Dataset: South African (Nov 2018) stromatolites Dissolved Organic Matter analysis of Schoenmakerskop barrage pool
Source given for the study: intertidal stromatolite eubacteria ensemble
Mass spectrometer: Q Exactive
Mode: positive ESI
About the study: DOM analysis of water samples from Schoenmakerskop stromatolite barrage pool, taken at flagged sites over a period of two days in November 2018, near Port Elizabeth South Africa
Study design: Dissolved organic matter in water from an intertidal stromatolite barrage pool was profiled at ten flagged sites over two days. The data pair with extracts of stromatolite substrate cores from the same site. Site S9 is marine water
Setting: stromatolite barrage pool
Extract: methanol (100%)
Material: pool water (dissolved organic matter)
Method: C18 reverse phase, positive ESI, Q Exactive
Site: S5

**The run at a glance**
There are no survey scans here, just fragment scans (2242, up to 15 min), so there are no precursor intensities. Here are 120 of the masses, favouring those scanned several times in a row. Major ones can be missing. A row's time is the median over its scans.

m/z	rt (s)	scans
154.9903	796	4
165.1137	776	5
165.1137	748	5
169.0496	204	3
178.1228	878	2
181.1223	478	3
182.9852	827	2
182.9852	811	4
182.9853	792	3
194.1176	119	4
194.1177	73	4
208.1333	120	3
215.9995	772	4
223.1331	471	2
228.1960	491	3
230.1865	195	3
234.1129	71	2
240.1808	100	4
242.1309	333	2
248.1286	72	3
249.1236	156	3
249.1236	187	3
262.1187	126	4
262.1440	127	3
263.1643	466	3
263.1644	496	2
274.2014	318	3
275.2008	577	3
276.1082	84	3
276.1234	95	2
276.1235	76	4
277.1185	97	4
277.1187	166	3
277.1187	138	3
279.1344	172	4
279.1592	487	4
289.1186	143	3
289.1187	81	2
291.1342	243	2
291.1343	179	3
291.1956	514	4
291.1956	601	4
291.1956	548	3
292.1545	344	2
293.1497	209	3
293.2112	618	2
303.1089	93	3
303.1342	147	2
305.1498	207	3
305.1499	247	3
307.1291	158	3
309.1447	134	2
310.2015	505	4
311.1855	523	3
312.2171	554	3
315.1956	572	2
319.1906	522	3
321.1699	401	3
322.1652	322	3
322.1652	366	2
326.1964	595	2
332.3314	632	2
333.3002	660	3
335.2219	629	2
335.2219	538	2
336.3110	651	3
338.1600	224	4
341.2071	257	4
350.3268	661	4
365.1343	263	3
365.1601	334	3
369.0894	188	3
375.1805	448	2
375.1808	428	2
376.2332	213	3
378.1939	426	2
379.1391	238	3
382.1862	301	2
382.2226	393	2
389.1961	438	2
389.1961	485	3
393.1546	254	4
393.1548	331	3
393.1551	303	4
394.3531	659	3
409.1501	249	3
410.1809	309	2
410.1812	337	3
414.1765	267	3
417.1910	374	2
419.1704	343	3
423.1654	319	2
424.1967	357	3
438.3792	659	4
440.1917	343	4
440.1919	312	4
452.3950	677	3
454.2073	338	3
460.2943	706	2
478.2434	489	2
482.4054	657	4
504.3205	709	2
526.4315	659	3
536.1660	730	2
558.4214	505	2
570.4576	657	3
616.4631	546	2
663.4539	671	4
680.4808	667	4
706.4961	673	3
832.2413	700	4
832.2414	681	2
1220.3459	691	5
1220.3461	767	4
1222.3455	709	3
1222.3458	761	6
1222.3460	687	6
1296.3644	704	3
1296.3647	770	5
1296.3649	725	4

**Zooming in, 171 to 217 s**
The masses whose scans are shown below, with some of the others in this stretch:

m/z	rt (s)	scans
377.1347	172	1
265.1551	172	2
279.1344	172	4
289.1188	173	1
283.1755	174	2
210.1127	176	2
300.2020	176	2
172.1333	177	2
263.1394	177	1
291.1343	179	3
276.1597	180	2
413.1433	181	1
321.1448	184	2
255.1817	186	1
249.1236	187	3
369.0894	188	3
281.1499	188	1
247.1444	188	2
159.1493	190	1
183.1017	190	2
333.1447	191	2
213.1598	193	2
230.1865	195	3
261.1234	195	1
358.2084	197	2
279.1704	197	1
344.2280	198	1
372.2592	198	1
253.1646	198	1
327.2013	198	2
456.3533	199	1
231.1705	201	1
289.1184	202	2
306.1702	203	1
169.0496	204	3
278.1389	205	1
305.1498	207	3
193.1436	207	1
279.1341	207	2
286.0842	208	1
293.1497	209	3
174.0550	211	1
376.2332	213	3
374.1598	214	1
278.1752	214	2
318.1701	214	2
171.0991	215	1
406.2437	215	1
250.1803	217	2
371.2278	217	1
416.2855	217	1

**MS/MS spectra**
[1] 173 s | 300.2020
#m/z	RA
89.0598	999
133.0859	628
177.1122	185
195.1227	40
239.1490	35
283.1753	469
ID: Best structure, with high confidence: Hexaethylene glycol, OCCOCCOCCOCCOCCOCCO (C12H26O7, [M+NH4]+).
Annotated peaks:
  m/z 283.1753 C12H27O7+ (loss of NH3)
  m/z 133.0859 C6H13O3+ from *CCOCCOCCO
  m/z 89.0598 C4H9O2+ from *CCOCCO
Possible structures for C12H26O7 [M+NH4]+ (probability):
  Hexaethylene glycol, OCCOCCOCCOCCOCCOCCO: 95%
  something else: 5%

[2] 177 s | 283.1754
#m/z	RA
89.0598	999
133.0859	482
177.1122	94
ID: Appears at about the same time as scan 1, and the two masses fit one molecule, C12H26O7, as [M+NH4]+ there and [M+H]+ here. [M+H]+ of Hexaethylene glycol (C12H26O7); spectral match. C(COCCO)OCCOCCOCCOCCO.
Annotated peaks:
  m/z 177.1122 C8H17O4+ from *CCOCCOCCOCCO
  m/z 133.0859 C6H13O3+ from *CCOCCOCCO
  m/z 89.0598 C4H9O2+ from *CCOCCO

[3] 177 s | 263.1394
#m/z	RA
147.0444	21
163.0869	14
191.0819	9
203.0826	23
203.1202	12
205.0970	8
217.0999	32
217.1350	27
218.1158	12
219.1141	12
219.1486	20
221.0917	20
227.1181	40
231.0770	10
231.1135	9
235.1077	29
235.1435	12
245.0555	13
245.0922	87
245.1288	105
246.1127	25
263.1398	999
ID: The ion is C14H19N2O3+.
Annotated peaks:
  m/z 263.1398 precursor
  m/z 246.1127 C14H16NO3+ (loss of NH3)
  m/z 245.1288 C14H17N2O2+ (loss of H2O)
  m/z 235.1435 C13H19N2O2+ (loss of CO)
  m/z 235.1077 C12H15N2O3+ (loss of C2H4)
  m/z 231.1135 C13H15N2O2+ (loss of CH4O)
  m/z 227.1181 C14H15N2O+ (loss of 2 H2O)
  m/z 221.0917 C11H13N2O3+ (loss of C3H6)
  m/z 219.1486 C13H19N2O+ (loss of CO2)
  m/z 205.0970 C11H13N2O2+ (loss of C3H6O)
  m/z 191.0819 C10H11N2O2+ (loss of C4H8O)
  m/z 163.0869 C9H11N2O+ (loss of C5H8O2)
  m/z 147.0444 C9H7O2+ (loss of C5H12N2O)

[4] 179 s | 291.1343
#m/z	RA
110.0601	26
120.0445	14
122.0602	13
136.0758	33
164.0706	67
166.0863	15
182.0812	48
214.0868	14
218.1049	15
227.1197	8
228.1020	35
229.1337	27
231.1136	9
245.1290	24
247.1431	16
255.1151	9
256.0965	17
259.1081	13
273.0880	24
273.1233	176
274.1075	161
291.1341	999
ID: The ion is C15H19N2O4+.
Annotated peaks:
  m/z 291.1341 precursor
  m/z 274.1075 C15H16NO4+ (loss of NH3)
  m/z 273.1233 C15H17N2O3+ (loss of H2O)
  m/z 259.1081 C14H15N2O3+ (loss of CH4O)
  m/z 256.0965 C15H14NO3+ (loss of H2O + NH3)
  m/z 245.1290 C14H17N2O2+ (loss of CH2O2)
  m/z 231.1136 C13H15N2O2+ (loss of C2H4O2)
  m/z 229.1337 C14H17N2O+ (loss of CH2O3)
  m/z 228.1020 C14H14NO2+ (loss of CH5NO2)
  m/z 214.0868 C13H12NO2+ (loss of C2H7NO2)
  m/z 182.0812 C9H12NO3+ (loss of C6H7NO)
  m/z 166.0863 C9H12NO2+ (loss of C6H7NO2)
  m/z 164.0706 C9H10NO2+ (loss of C6H9NO2)
  m/z 136.0758 C8H10NO+ (loss of C7H9NO3)
  m/z 122.0602 C7H8NO+ (loss of C8H11NO3)
  m/z 120.0445 C7H6NO+ (loss of C8H13NO3)
  m/z 110.0601 C6H8NO+ (loss of C9H11NO3)

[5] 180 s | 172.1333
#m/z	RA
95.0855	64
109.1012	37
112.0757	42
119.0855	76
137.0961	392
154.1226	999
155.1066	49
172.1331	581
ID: gabapentin, C9H17NO2, [M+H]+, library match (level 2). SMILES C1CCCC(CN)(CC(=O)O)C1 Stereochemistry is not determined. Class: Organic acids and derivatives > Carboxylic acids and derivatives.
Annotated peaks:
  m/z 172.1331 precursor
  m/z 155.1066 C9H15O2+ (loss of NH3)
  m/z 154.1226 C9H16NO+ (loss of H2O)
  m/z 137.0961 C9H13O+ (loss of H2O + NH3)
  m/z 119.0855 C9H11+ (loss of 2 H2O + NH3)
  m/z 109.1012 C8H13+ (loss of CH5NO2)
  m/z 95.0855 C7H11+ (loss of C2H7NO2)

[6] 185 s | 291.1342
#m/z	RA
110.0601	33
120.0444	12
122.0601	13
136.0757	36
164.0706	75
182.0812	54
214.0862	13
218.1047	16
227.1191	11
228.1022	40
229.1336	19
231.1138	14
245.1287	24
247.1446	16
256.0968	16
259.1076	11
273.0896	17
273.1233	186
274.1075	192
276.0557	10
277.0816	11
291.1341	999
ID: The ion is C15H19N2O4+.
Annotated peaks:
  m/z 291.1341 precursor
  m/z 274.1075 C15H16NO4+ (loss of NH3)
  m/z 273.1233 C15H17N2O3+ (loss of H2O)
  m/z 259.1076 C14H15N2O3+ (loss of CH4O)
  m/z 256.0968 C15H14NO3+ (loss of H2O + NH3)
  m/z 247.1446 C14H19N2O2+ (loss of CO2)
  m/z 245.1287 C14H17N2O2+ (loss of CH2O2)
  m/z 231.1138 C13H15N2O2+ (loss of C2H4O2)
  m/z 229.1336 C14H17N2O+ (loss of CH2O3)
  m/z 228.1022 C14H14NO2+ (loss of CH5NO2)
  m/z 214.0862 C13H12NO2+ (loss of C2H7NO2)
  m/z 182.0812 C9H12NO3+ (loss of C6H7NO)
  m/z 164.0706 C9H10NO2+ (loss of C6H9NO2)
  m/z 136.0757 C8H10NO+ (loss of C7H9NO3)
  m/z 122.0601 C7H8NO+ (loss of C8H11NO3)
  m/z 120.0444 C7H6NO+ (loss of C8H13NO3)
  m/z 110.0601 C6H8NO+ (loss of C9H11NO3)

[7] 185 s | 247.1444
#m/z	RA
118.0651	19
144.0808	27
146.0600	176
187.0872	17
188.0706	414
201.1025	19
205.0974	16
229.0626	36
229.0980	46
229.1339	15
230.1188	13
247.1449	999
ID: The ion is C14H19N2O2+.
Annotated peaks:
  m/z 247.1449 precursor
  m/z 201.1025 C12H13N2O+ (loss of C2H6O)
  m/z 188.0706 C11H10NO2+ (loss of C3H9N)
  m/z 187.0872 C11H11N2O+ (loss of C3H8O)
  m/z 146.0600 C9H8NO+ (loss of C5H11NO)
  m/z 144.0808 C10H10N+ (loss of C4H9NO2)
  m/z 118.0651 C8H8N+ (loss of C6H11NO2)

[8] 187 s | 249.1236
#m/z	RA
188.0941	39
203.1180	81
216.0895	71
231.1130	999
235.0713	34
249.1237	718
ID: Ion C13H17N2O3+, likely [M+H]+ of C13H16N2O3; structure open.
Annotated peaks:
  m/z 249.1237 precursor
  m/z 231.1130 C13H15N2O2+ (loss of H2O)
  m/z 203.1180 C12H15N2O+ (loss of CH2O2)
Possible structures for C13H16N2O3 [M+H]+ (probability):
  Cc1c(N)c(O)c2c(C)c3n(c2c1O)CCC3O: 5%
  Cc1c(CO)c2c(n1C)C(=O)C=C(N(C)C)C2=O: 5%
  CC1=C(N2CC2)C(=O)C(CCO)=C(N2CC2)C1=O: 3%
  something else: 87%

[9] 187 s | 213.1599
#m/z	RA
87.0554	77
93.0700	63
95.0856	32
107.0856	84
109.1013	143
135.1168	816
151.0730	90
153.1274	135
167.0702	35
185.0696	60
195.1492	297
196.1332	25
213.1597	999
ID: The ion is C11H21N2O2+.
Annotated peaks:
  m/z 213.1597 precursor
  m/z 195.1492 C11H19N2O+ (loss of H2O)
  m/z 153.1274 C10H17O+ (loss of CH4N2O)
  m/z 135.1168 C10H15+ (loss of CH6N2O2)
  m/z 109.1013 C8H13+ (loss of C3H8N2O2)
  m/z 107.0856 C8H11+ (loss of C3H10N2O2)
  m/z 93.0700 C7H9+ (loss of C4H12N2O2)
  m/z 87.0554 C3H7N2O+ (loss of C8H14O)

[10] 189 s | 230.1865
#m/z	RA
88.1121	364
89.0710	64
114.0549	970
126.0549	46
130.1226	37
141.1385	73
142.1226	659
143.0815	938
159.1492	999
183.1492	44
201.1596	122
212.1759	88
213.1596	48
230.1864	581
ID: Ion C11H24N3O2+, likely [M+H]+ of C11H23N3O2; structure open. Class: Carboxylic acids and derivatives.
Annotated peaks:
  m/z 230.1864 precursor
  m/z 213.1596 C11H21N2O2+ (loss of NH3)
  m/z 212.1759 C11H22N3O+ (loss of H2O)
  m/z 201.1596 C10H21N2O2+ (loss of CH3N)
  m/z 183.1492 C10H19N2O+ (loss of CH5NO)
  m/z 159.1492 C8H19N2O+ (loss of C3H5NO)
  m/z 143.0815 C6H11N2O2+ (loss of C5H13N)
  m/z 142.1226 C8H16NO+ (loss of C3H8N2O)
  m/z 141.1385 C8H17N2+ (loss of C3H7NO2)
  m/z 126.0549 C6H8NO2+
  m/z 114.0549 C5H8NO2+ (loss of C6H16N2)
  m/z 89.0710 C3H9N2O+ (loss of C8H15NO)
  m/z 88.1121 C5H14N+ (loss of C6H10N2O2)

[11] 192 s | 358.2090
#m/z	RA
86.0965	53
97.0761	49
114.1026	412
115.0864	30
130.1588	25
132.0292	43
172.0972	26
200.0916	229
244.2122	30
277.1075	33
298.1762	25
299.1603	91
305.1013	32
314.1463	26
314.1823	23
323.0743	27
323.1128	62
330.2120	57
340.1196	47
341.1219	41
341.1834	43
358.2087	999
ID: CC(C)CC(NC(=O)C1OC1C(=O)O)C(=O)NCCCCNC(=N)N or a close isomer (C15H27N5O5, [M+H]+).
Annotated peaks:
  m/z 358.2087 precursor
  m/z 314.1823 C13H24N5O4+ (loss of C2H4O)
  m/z 314.1463 C12H20N5O5+ (loss of C3H8)
  m/z 299.1603 C14H23N2O5+ (loss of CH5N3)
  m/z 298.1762 C14H24N3O4+ (loss of CH4N2O)
  m/z 244.2122 C11H26N5O+ (loss of C4H2O4)
  m/z 200.0916 C9H14NO4+ (loss of C6H14N4O)
  m/z 172.0972 C8H14NO3+ (loss of C7H14N4O2)
  m/z 132.0292 C4H6NO4+
  m/z 130.1588 C8H20N+
  m/z 115.0864 C5H11N2O+
  m/z 114.1026 C5H12N3+
  m/z 97.0761 C5H9N2+
  m/z 86.0965 C5H12N+
Possible structures for C15H27N5O5 [M+H]+ (probability):
  CC(C)CC(NC(=O)C1OC1C(=O)O)C(=O)NCCCCNC(=N)N: 25%
  CCC(C)C(NC(=O)C1OC1C(=O)O)C(=O)NCCCCNC(=N)N (in silico): 4%
  CC(C)CC(NC(=O)C1OC1C(=O)O)C(=O)NCCCCN=CNN: 3%
  something else: 68%

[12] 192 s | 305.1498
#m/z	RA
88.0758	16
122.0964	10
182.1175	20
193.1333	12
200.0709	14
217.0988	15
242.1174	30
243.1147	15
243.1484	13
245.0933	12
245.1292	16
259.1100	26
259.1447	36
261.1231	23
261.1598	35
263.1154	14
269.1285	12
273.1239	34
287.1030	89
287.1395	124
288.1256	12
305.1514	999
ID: The ion is C16H21N2O4+.
Annotated peaks:
  m/z 305.1514 precursor
  m/z 287.1395 C16H19N2O3+ (loss of H2O)
  m/z 273.1239 C15H17N2O3+ (loss of CH4O)
  m/z 269.1285 C16H17N2O2+ (loss of 2 H2O)
  m/z 263.1154 C14H17NO4+•
  m/z 261.1598 C15H21N2O2+ (loss of CO2)
  m/z 261.1231 C14H17N2O3+ (loss of C2H4O)
  m/z 259.1447 C15H19N2O2+ (loss of CH2O2)
  m/z 245.1292 C14H17N2O2+ (loss of C2H4O2)
  m/z 243.1484 C15H19N2O+ (loss of CH2O3)
  m/z 242.1174 C15H16NO2+ (loss of CH5NO2)
  m/z 200.0709 C12H10NO2+ (loss of C4H11NO2)
  m/z 193.1333 C11H17N2O+ (loss of C5H4O3)
  m/z 182.1175 C10H16NO2+ (loss of C6H5NO2)
  m/z 122.0964 C8H12N+ (loss of C8H9NO4)
  m/z 88.0758 C4H10NO+

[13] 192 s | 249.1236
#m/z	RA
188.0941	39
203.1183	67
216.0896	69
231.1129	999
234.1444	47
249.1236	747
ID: Ion C13H17N2O3+, likely [M+H]+ of C13H16N2O3; structure open.
Annotated peaks:
  m/z 249.1236 precursor
  m/z 231.1129 C13H15N2O2+ (loss of H2O)
  m/z 203.1183 C12H15N2O+ (loss of CH2O2)
Possible structures for C13H16N2O3 [M+H]+ (probability):
  Cc1c(N)c(O)c2c(C)c3n(c2c1O)CCC3O: 5%
  Cc1c(CO)c2c(n1C)C(=O)C=C(N(C)C)C2=O: 5%
  CC1=C(N2CC2)C(=O)C(CCO)=C(N2CC2)C1=O: 3%
  something else: 87%

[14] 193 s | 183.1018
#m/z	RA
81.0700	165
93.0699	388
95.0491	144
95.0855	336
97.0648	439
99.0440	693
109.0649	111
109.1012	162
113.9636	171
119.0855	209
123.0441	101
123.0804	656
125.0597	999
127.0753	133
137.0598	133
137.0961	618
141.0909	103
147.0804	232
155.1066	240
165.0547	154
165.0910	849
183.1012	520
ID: The ion is C10H15O3+.
Annotated peaks:
  m/z 183.1012 precursor
  m/z 165.0910 C10H13O2+ (loss of H2O)
  m/z 155.1066 C9H15O2+ (loss of CO)
  m/z 147.0804 C10H11O+ (loss of 2 H2O)
  m/z 141.0909 C8H13O2+ (loss of C2H2O)
  m/z 137.0961 C9H13O+ (loss of CH2O2)
  m/z 137.0598 C8H9O2+ (loss of C2H6O)
  m/z 127.0753 C7H11O2+ (loss of C3H4O)
  m/z 125.0597 C7H9O2+ (loss of C3H6O)
  m/z 123.0441 C7H7O2+ (loss of C3H8O)
  m/z 119.0855 C9H11+ (loss of CH2O2 + H2O)
  m/z 109.1012 C8H13+ (loss of C2H2O3)
  m/z 109.0649 C7H9O+ (loss of C3H6O2)
  m/z 99.0440 C5H7O2+ (loss of C5H8O)
  m/z 97.0648 C6H9O+ (loss of C4H6O2)
  m/z 95.0855 C7H11+ (loss of C3H4O3)
  m/z 95.0491 C6H7O+ (loss of C4H8O2)
  m/z 93.0699 C7H9+ (loss of C3H6O3)
  m/z 81.0700 C6H9+ (loss of C4H6O3)

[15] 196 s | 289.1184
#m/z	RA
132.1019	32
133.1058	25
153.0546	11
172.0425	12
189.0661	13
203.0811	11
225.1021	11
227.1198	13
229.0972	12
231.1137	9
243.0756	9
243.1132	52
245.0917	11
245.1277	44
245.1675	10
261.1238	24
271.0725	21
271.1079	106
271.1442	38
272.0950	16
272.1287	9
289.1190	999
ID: The ion is C15H17N2O4+.
Annotated peaks:
  m/z 289.1190 precursor
  m/z 271.1079 C15H15N2O3+ (loss of H2O)
  m/z 261.1238 C14H17N2O3+ (loss of CO)
  m/z 245.1277 C14H17N2O2+ (loss of CO2)
  m/z 245.0917 C13H13N2O3+ (loss of C2H4O)
  m/z 243.1132 C14H15N2O2+ (loss of CH2O2)
  m/z 243.0756 C13H11N2O3+ (loss of C2H6O)
  m/z 231.1137 C13H15N2O2+ (loss of C2H2O2)
  m/z 229.0972 C13H13N2O2+ (loss of C2H4O2)
  m/z 225.1021 C14H13N2O+ (loss of CH2O2 + H2O)
  m/z 203.0811 C11H11N2O2+ (loss of C4H6O2)
  m/z 189.0661 C10H9N2O2+ (loss of C5H8O2)
  m/z 153.0546 C8H9O3+ (loss of C7H8N2O)

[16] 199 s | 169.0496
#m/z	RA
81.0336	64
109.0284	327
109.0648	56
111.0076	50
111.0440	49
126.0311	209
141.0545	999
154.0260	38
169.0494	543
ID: Ion C8H9O4+, likely [M+H]+ of C8H8O4; structure open.
Annotated peaks:
  m/z 169.0494 precursor
  m/z 141.0545 C7H9O3+ (loss of CO)
  m/z 126.0311 C6H6O3+•
  m/z 111.0440 C6H7O2+ (loss of C2H2O2)
  m/z 111.0076 C5H3O3+ (loss of C3H6O)
  m/z 109.0284 C6H5O2+ (loss of C2H4O2)
  m/z 81.0336 C5H5O+ (loss of C3H4O3)

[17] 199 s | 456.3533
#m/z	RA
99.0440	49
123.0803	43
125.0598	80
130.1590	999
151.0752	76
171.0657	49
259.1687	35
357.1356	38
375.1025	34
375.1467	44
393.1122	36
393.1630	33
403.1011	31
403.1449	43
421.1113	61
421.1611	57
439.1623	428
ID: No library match. No formula scored well. Fragments with one fitting formula: 151.0752 C9H11O2+, 130.1590 C8H20N+, 125.0598 C7H9O2+.

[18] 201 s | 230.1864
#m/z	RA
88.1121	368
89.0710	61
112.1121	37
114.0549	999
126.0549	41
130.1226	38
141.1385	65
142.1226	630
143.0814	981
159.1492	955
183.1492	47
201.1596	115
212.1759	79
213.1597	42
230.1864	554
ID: Ion C11H24N3O2+, likely [M+H]+ of C11H23N3O2; structure open. Class: Carboxylic acids and derivatives.
Annotated peaks:
  m/z 230.1864 precursor
  m/z 213.1597 C11H21N2O2+ (loss of NH3)
  m/z 212.1759 C11H22N3O+ (loss of H2O)
  m/z 201.1596 C10H21N2O2+ (loss of CH3N)
  m/z 183.1492 C10H19N2O+ (loss of CH5NO)
  m/z 159.1492 C8H19N2O+ (loss of C3H5NO)
  m/z 143.0814 C6H11N2O2+ (loss of C5H13N)
  m/z 142.1226 C8H16NO+ (loss of C3H8N2O)
  m/z 141.1385 C8H17N2+ (loss of C3H7NO2)
  m/z 126.0549 C6H8NO2+
  m/z 114.0549 C5H8NO2+ (loss of C6H16N2)
  m/z 89.0710 C3H9N2O+ (loss of C8H15NO)
  m/z 88.1121 C5H14N+ (loss of C6H10N2O2)

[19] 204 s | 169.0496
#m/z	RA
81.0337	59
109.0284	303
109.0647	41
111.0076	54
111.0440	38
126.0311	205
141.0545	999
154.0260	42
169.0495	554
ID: Ion C8H9O4+, likely [M+H]+ of C8H8O4; structure open.
Annotated peaks:
  m/z 169.0495 precursor
  m/z 141.0545 C7H9O3+ (loss of CO)
  m/z 126.0311 C6H6O3+•
  m/z 111.0076 C5H3O3+ (loss of C3H6O)
  m/z 109.0284 C6H5O2+ (loss of C2H4O2)
  m/z 81.0337 C5H5O+ (loss of C3H4O3)

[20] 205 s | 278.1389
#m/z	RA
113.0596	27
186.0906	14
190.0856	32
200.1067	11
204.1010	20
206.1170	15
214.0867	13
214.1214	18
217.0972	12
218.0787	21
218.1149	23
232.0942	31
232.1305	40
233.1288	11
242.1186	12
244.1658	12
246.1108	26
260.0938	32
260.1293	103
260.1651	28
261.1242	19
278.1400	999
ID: The ion is C15H20NO4+.

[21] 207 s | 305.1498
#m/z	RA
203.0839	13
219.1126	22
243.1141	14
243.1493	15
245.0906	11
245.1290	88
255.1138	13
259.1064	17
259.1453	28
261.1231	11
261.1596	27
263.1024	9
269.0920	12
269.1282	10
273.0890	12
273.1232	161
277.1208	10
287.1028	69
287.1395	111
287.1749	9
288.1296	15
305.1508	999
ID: The ion is C16H21N2O4+.
Annotated peaks:
  m/z 305.1508 precursor
  m/z 287.1395 C16H19N2O3+ (loss of H2O)
  m/z 273.1232 C15H17N2O3+ (loss of CH4O)
  m/z 269.1282 C16H17N2O2+ (loss of 2 H2O)
  m/z 263.1024 C13H15N2O4+ (loss of C3H6)
  m/z 261.1596 C15H21N2O2+ (loss of CO2)
  m/z 261.1231 C14H17N2O3+ (loss of C2H4O)
  m/z 245.1290 C14H17N2O2+ (loss of C2H4O2)
  m/z 243.1493 C15H19N2O+ (loss of CH2O3)
  m/z 219.1126 C12H15N2O2+ (loss of C4H6O2)

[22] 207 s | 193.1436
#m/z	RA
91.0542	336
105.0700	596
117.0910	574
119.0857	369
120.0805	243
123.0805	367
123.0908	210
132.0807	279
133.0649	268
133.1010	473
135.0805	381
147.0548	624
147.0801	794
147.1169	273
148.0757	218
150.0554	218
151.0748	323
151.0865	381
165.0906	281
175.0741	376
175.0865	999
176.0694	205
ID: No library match. No formula scored well. Fragments with one fitting formula: 132.0807 C9H10N+, 120.0805 C8H10N+, 117.0910 C6H13O2+. Often a marker: 120.0805 (phenylalanine immonium); isomers are possible.

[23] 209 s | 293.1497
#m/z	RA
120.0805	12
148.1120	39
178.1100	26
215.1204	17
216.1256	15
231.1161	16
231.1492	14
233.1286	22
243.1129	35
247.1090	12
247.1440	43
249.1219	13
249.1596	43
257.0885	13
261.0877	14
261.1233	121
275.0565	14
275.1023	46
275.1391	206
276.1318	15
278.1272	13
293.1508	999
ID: Ion C15H21N2O4+, likely [M+H]+ of C15H20N2O4; structure open.
Annotated peaks:
  m/z 293.1508 precursor
  m/z 275.1391 C15H19N2O3+ (loss of H2O)
  m/z 261.1233 C14H17N2O3+ (loss of CH4O)
  m/z 249.1596 C14H21N2O2+ (loss of CO2)
  m/z 247.1440 C14H19N2O2+ (loss of CH2O2)
  m/z 243.1129 C14H15N2O2+
  m/z 233.1286 C13H17N2O2+ (loss of C2H4O2)
  m/z 231.1492 C14H19N2O+ (loss of CH2O3)
  m/z 178.1100 C10H14N2O+•
  m/z 148.1120 C10H14N+ (loss of C5H7NO4)
  m/z 120.0805 C8H10N+ (loss of C7H11NO4)
Possible structures for C15H20N2O4 [M+H]+ (probability):
  Epiderstatin, CC1CC(C)C(O)=NC1=CC(=O)CC1CC(=O)N=C(O)C1: 21%
  something else: 79%

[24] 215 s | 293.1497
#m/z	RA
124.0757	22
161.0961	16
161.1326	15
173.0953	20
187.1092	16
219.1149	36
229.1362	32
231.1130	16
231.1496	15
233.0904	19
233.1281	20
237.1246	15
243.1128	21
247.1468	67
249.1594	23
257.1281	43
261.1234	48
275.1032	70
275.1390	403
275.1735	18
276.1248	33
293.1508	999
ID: The ion is C15H21N2O4+.
Annotated peaks:
  m/z 293.1508 precursor
  m/z 275.1390 C15H19N2O3+ (loss of H2O)
  m/z 261.1234 C14H17N2O3+ (loss of CH4O)
  m/z 257.1281 C15H17N2O2+ (loss of 2 H2O)
  m/z 249.1594 C14H21N2O2+ (loss of CO2)
  m/z 243.1128 C14H15N2O2+
  m/z 233.1281 C13H17N2O2+ (loss of C2H4O2)
  m/z 231.1130 C13H15N2O2+ (loss of C2H6O2)
  m/z 173.0953 C12H13O+ (loss of C3H8N2O3)
  m/z 124.0757 C7H10NO+ (loss of C8H11NO3)

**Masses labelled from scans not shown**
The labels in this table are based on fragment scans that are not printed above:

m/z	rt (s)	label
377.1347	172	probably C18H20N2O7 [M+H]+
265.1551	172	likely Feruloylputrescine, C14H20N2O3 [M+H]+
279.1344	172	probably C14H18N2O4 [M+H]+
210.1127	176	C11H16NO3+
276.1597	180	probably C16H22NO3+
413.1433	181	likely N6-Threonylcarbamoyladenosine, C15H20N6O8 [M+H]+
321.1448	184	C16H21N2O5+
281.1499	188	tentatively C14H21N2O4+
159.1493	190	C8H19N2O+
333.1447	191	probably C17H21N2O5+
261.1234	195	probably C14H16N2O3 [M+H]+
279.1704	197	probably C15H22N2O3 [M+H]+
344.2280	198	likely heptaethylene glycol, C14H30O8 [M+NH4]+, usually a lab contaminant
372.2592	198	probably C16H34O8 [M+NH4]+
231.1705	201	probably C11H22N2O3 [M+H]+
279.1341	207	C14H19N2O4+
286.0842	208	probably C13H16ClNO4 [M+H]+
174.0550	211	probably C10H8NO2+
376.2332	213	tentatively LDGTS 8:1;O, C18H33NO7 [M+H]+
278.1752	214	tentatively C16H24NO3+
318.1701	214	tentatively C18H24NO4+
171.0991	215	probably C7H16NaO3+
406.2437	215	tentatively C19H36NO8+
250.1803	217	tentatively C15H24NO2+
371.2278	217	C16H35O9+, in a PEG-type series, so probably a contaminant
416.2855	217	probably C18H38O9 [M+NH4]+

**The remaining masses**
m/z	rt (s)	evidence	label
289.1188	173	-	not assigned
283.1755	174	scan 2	putatively Hexaethylene glycol, C12H26O7 [M+H]+, usually a lab contaminant
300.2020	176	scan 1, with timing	probably [M+NH4]+ of the molecule that gives 283.1755 (putatively Hexaethylene glycol), usually a lab contaminant
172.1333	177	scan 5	putatively gabapentin, C9H17NO2 [M+H]+
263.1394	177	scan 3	C14H19N2O3+
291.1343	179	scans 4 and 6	C15H19N2O4+
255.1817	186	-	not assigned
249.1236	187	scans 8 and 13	probably C13H16N2O3 [M+H]+
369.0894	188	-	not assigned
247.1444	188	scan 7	C14H19N2O2+
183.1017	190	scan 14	C10H15O3+
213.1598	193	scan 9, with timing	probably [M+H-NH3]+ of the molecule that gives 230.1865 (C11H23N3O2)
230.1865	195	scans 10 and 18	probably C11H23N3O2 [M+H]+
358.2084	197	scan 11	CC(C)CC(NC(=O)C1OC1C(=O)O)C(=O)NCCCCNC(=N)N or an isomer, C15H27N5O5 [M+H]+, usually a lab contaminant
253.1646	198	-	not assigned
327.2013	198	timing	probably [M+H]+ of the molecule that gives 344.2280 (likely heptaethylene glycol), usually a lab contaminant
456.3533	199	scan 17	not assigned
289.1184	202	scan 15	C15H17N2O4+
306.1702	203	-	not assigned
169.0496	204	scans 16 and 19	probably C8H8O4 [M+H]+
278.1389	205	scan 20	probably C15H20NO4+
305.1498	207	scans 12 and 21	C16H21N2O4+
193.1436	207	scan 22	not assigned
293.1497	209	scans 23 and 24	probably C15H20N2O4 [M+H]+
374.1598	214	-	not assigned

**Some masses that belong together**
- At 174 s, 2 masses probably come from one molecule, putatively Hexaethylene glycol (C12H26O7), usually a lab contaminant: 283.1755 [M+H]+ and 300.2020 [M+NH4]+.
- At 195 s, 2 masses probably come from one molecule, C11H23N3O2: 230.1865 [M+H]+ and 213.1598 [M+H-NH3]+.
- At 198 s, 2 masses probably come from one molecule, likely heptaethylene glycol (C14H30O8), usually a lab contaminant: 344.2280 [M+NH4]+ and 327.2013 [M+H]+.